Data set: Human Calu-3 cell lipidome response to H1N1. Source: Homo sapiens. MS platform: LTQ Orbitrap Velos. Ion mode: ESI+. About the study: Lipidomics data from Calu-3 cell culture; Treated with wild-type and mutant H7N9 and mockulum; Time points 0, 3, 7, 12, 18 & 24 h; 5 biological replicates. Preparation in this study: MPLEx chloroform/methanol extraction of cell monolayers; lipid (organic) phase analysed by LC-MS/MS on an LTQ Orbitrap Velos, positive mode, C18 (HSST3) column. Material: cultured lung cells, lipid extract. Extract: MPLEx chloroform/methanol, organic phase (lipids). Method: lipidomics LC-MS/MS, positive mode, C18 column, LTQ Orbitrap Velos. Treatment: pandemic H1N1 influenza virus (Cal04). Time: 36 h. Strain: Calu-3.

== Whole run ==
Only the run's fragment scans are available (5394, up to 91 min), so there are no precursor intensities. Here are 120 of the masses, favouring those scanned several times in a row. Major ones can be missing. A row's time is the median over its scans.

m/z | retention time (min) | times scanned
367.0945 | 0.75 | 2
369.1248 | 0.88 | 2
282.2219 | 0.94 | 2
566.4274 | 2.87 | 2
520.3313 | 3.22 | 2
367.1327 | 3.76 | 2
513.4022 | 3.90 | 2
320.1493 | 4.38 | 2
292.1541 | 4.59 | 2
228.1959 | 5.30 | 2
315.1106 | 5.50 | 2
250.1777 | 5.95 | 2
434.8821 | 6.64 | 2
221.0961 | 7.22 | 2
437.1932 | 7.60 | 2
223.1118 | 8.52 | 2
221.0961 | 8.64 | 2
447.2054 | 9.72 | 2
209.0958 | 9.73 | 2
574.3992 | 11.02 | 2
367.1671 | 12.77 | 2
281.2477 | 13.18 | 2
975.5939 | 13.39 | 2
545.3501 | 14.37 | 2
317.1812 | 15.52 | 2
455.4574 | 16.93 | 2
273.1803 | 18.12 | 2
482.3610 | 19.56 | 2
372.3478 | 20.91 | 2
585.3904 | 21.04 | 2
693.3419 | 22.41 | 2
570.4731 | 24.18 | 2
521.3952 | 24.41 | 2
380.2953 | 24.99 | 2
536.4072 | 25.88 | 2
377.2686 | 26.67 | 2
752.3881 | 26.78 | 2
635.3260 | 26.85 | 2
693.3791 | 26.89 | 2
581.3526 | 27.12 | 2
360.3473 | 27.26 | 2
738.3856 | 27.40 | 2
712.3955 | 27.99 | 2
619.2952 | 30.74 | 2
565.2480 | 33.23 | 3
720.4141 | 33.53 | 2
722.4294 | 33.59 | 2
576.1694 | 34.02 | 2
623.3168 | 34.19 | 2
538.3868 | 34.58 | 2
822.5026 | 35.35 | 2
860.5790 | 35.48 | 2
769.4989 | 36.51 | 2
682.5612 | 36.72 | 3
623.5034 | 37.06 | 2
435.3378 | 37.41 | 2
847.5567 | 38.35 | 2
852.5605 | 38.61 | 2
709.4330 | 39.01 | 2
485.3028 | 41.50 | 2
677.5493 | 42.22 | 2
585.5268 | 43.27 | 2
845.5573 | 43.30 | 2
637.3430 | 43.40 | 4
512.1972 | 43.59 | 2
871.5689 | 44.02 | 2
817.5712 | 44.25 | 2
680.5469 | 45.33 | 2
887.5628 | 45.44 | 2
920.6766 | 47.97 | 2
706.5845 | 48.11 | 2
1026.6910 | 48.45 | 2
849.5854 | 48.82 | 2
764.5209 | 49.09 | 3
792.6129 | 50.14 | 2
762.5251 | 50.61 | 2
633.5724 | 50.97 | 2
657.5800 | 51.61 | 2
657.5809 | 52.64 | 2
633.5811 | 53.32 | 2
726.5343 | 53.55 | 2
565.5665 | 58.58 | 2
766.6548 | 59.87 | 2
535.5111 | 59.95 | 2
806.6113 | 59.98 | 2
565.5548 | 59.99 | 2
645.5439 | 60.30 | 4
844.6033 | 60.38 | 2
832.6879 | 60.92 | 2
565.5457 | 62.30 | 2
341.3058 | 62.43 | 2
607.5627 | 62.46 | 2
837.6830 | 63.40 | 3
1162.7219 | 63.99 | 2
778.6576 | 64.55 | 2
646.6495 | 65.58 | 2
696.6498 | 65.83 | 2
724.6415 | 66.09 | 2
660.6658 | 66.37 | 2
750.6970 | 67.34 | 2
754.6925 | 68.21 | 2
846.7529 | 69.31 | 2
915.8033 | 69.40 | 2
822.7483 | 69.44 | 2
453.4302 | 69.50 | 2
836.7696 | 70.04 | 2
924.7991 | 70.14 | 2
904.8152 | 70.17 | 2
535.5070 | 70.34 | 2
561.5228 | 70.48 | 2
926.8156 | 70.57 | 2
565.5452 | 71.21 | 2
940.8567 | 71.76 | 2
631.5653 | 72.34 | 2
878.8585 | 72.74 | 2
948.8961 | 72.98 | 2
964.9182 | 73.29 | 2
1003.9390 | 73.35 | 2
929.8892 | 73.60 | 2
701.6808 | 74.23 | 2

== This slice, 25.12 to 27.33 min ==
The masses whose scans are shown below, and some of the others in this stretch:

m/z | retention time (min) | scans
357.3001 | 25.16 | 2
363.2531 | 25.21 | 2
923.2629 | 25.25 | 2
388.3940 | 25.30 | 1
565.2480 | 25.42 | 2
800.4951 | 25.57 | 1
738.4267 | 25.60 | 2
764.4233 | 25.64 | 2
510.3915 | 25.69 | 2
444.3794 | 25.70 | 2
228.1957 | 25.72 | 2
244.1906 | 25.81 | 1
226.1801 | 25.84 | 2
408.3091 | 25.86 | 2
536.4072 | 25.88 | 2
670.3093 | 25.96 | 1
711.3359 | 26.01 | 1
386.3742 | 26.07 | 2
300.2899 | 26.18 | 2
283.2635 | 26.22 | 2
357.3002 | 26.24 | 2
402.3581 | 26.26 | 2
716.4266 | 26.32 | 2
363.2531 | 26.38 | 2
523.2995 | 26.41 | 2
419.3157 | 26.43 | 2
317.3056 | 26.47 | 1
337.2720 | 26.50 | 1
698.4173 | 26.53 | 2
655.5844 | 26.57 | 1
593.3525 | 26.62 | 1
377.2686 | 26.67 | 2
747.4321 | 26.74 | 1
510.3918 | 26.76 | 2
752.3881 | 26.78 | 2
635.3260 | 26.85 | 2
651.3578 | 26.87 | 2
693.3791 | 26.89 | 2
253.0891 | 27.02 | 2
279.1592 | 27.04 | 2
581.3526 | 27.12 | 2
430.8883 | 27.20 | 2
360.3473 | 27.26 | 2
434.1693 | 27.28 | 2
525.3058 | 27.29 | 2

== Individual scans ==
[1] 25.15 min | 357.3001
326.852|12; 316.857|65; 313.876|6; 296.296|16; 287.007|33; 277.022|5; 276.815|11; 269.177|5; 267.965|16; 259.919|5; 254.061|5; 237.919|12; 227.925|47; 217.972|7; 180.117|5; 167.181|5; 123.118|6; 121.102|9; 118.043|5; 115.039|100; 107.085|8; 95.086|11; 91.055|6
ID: Ion formula probably C21H41O4+.

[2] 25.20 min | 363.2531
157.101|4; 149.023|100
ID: Likely formula C22H34O4 ([M+H]+, ion C22H35O4+). Class: Benzene and substituted derivatives.
Peak assignments: 149.023 = C8H5O3+
Possible structures for C22H34O4 [M+H]+ (probability): 0.08 Diisoheptyl phthalate, CC(C)CCCCOC(=O)c1ccccc1C(=O)OCCCCC(C)C; 0.05 Diheptyl phthalate, CCCCCCCOC(=O)c1ccccc1C(=O)OCCCCCCC; 0.87 none of these

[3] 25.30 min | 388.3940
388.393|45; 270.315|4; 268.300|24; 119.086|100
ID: Ion formula C27H50N+; adduct and structure open. Class: Benzene and substituted derivatives.
Peak assignments: 119.086 = C9H11+; 268.300 = C18H38N+ (loss of C9H12); 388.393 = precursor

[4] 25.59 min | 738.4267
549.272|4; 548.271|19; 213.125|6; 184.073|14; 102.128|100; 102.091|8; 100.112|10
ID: By mass alone: 102.128 C6H16N+, 102.091 C5H12NO+, 100.112 C6H14N+. Tentative formulas, best first: C35H64NO15+, score 0.46.

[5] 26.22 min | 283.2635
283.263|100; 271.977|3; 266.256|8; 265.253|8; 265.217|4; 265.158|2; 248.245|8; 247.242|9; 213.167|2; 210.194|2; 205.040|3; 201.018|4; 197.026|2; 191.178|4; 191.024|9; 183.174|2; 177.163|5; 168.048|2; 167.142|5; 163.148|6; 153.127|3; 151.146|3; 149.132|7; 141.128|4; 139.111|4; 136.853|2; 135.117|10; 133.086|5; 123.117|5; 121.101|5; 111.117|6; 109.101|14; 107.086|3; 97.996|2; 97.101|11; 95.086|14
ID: Ion formula C18H35O2+; adduct and structure open.
Peak assignments: 95.086 = C7H11+ (loss of C11H24O2); 97.101 = C7H13+ (loss of C11H22O2); 107.086 = C8H11+; 109.101 = C8H13+ (loss of C10H22O2); 111.117 = C8H15+ (loss of C10H20O2); 121.101 = C9H13+; 123.117 = C9H15+ (loss of C9H20O2); 135.117 = C10H15+; 139.111 = C9H15O+ (loss of C9H20O); 141.128 = C9H17O+ (loss of C9H18O); 149.132 = C11H17+; 153.127 = C10H17O+ (loss of C8H18O); 183.174 = C12H23O+ (loss of C6H12O); 247.242 = C18H31+ (loss of 2 H2O); 265.253 = C18H33O+ (loss of H2O); 283.263 = precursor

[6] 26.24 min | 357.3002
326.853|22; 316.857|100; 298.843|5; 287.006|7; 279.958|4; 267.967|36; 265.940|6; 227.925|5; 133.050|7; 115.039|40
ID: Ion formula probably C21H41O4+. Some main peaks are unassigned, so the spectrum may be mixed.

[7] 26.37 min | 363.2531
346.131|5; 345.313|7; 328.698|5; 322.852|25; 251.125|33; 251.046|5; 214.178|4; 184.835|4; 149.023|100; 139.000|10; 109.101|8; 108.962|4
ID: Likely formula C20H36O4 ([M+Na]+, ion C20H36NaO4+).

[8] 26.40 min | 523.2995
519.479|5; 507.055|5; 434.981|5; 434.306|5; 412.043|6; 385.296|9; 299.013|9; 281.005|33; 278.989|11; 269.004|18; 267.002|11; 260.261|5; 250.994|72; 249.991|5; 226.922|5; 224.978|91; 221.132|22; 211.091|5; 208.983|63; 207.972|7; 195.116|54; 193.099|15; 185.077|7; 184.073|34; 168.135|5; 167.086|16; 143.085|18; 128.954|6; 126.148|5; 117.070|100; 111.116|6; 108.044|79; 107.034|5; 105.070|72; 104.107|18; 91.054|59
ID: By mass alone: 143.085 C11H11+, 117.070 C9H9+, 111.116 C8H15+, 108.044 C6H6NO+, 105.070 C8H9+, 104.107 C5H14NO+, 91.054 C7H7+. Commonly read as 104.107 (choline), 91.054 (benzyl or tropylium), though other structures fit.

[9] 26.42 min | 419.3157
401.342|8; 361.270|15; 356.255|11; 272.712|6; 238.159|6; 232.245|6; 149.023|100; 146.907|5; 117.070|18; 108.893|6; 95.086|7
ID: Likely formula C26H42O4 ([M+H]+, ion C26H43O4+).
Peak assignments: 95.086 = C7H11+; 117.070 = C9H9+; 149.023 = C8H5O3+
Possible structures for C26H42O4 [M+H]+ (probability): 0.15 Diisononyl phthalate, CC(C)CCCCCCOC(=O)c1ccccc1C(=O)OCCCCCCC(C)C; 0.05 Octyl decyl phthalate, CCCCCCCCCCOC(=O)c1ccccc1C(=O)OCCCCCCCC; 0.80 none of these

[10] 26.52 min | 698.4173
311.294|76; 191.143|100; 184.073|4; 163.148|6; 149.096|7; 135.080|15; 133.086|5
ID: By mass alone: 163.148 C12H19+, 135.080 C9H11O+.

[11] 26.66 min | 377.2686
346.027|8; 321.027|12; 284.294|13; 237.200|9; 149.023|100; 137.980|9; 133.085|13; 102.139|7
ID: Ion formula probably C23H37O4+.
Peak assignments: 149.023 = C8H5O3+
Possible structures for C23H36O4 [M+H]+ (probability): 0.11 2-(3,12-dimethyltridecan-4-yloxycarbonyl)benzoic acid, CCC(C)C(CCCCCCCC(C)C)OC(=O)c1ccccc1C(=O)O; 0.07 2-(2,12-dimethyltridecan-4-yloxycarbonyl)benzoic acid, CC(C)CCCCCCCC(CC(C)C)OC(=O)c1ccccc1C(=O)O; 0.05 2-(2-methyltetradecan-5-yloxycarbonyl)benzoic acid, CCCCCCCCCC(CCC(C)C)OC(=O)c1ccccc1C(=O)O; 0.05 2-(13-methyltetradecan-7-yloxycarbonyl)benzoic acid, CCCCCCC(CCCCCC(C)C)OC(=O)c1ccccc1C(=O)O; 0.05 2-(13-methyltetradecan-5-yloxycarbonyl)benzoic acid, CCCCC(CCCCCCCC(C)C)OC(=O)c1ccccc1C(=O)O; 0.67 none of these

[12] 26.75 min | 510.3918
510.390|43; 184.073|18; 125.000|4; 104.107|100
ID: Likely the lipid LPC O-18:0 (C26H56NO6P, [M+H]+).
Peak assignments: 104.107 = C5H14NO+; 184.073 = C5H15NO4P+; 510.390 = precursor

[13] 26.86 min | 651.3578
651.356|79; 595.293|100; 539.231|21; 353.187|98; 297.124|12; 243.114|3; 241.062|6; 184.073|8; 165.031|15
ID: Losses from the precursor: C4H8 to 595.293. Tentative formulas, best first: C35H57O7P2+, score 0.45.

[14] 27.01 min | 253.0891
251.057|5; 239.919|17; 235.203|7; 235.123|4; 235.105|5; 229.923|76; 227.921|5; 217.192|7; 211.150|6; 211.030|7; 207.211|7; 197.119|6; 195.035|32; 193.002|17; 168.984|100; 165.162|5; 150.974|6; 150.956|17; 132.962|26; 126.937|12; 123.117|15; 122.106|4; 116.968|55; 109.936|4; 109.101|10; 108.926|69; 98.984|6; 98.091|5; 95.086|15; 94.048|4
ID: By mass alone: 123.117 C9H15+, 109.101 C8H13+, 95.086 C7H11+.

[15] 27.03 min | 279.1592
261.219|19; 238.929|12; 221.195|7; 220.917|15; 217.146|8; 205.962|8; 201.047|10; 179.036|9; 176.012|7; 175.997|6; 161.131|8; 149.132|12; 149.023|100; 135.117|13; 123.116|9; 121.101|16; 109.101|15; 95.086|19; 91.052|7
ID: Likely formula C16H22O4 ([M+H]+, ion C16H23O4+). Class: Benzene and substituted derivatives.
Peak assignments: 95.086 = C7H11+ (loss of C9H12O4); 109.101 = C8H13+ (loss of C8H10O4); 121.101 = C9H13+ (loss of C7H10O4); 123.116 = C9H15+ (loss of C7H8O4); 135.117 = C10H15+ (loss of C6H8O4); 149.023 = C8H5O3+ (loss of C8H18O); 149.132 = C11H17+ (loss of C5H6O4)

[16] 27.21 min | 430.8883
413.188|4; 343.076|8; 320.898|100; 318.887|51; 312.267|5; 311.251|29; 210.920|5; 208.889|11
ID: Likely inorganic or metal-containing ion. A better scan would help confirm this.

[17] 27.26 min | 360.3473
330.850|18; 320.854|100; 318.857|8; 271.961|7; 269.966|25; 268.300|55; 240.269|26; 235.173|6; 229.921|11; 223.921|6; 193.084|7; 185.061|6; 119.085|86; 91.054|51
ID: Ion formula probably C21H46NO3+. A better scan would help confirm this.
Peak assignments: 91.054 = C7H7+; 119.085 = C9H11+; 240.269 = C16H34N+ (loss of C5H12O3); 268.300 = C18H38N+ (loss of C3H8O3)
Possible structures for C21H42O3 [M+NH4]+ (probability): 0.14 Propylene glycol monostearate, CCCCCCCCCCCCCCCCCC(=O)OCC(C)O; 0.86 none of these

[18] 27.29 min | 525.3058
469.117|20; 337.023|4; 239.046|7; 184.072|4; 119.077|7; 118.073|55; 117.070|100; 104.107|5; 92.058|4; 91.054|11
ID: By mass alone: 117.070 C9H9+, 104.107 C5H14NO+, 91.054 C7H7+.

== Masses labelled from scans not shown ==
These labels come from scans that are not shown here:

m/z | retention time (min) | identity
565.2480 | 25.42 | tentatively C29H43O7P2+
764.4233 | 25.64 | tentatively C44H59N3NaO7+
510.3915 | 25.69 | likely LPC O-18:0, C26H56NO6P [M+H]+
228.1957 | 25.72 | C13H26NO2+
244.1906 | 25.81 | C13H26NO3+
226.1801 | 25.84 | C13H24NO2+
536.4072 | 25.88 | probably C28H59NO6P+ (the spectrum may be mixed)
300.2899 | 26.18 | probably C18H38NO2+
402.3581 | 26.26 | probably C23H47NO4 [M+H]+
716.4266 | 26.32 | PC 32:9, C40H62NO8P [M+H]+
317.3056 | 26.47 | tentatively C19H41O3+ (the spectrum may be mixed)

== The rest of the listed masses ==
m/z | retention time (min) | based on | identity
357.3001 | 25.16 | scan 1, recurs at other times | tentatively C21H41O4+ (perhaps background, or a peak's tail)
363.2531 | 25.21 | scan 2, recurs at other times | probably C22H34O4 [M+H]+ (perhaps background, or a peak's tail)
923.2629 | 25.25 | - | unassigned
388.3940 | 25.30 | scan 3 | C27H50N+
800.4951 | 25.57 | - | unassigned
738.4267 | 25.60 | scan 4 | unassigned
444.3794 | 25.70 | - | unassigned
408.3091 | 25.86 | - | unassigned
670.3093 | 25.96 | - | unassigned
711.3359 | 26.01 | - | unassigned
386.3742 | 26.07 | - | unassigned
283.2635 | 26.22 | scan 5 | C18H35O2+
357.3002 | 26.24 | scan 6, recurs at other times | tentatively C21H41O4+ (the spectrum may be mixed) (perhaps background, or a peak's tail)
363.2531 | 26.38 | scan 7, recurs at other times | probably C20H36O4 [M+Na]+ (perhaps background, or a peak's tail)
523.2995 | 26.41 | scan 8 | unassigned
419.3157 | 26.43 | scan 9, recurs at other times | probably C26H42O4 [M+H]+ (perhaps background, or a peak's tail)
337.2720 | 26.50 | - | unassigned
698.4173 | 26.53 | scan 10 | unassigned
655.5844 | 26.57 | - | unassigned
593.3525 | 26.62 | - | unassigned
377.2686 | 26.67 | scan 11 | tentatively C23H37O4+
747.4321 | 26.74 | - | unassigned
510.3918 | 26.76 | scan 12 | likely LPC O-18:0, C26H56NO6P [M+H]+
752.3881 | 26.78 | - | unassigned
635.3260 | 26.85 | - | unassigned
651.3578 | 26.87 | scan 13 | unassigned
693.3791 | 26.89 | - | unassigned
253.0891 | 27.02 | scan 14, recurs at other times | unassigned (perhaps background, or a peak's tail)
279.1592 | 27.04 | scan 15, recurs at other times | probably C16H22O4 [M+H]+ (perhaps background, or a peak's tail)
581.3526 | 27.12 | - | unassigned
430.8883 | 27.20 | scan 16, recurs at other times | probably an inorganic or metal-containing ion (perhaps background, or a peak's tail)
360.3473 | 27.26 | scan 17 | tentatively C21H46NO3+
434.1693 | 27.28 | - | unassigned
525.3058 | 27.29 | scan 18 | unassigned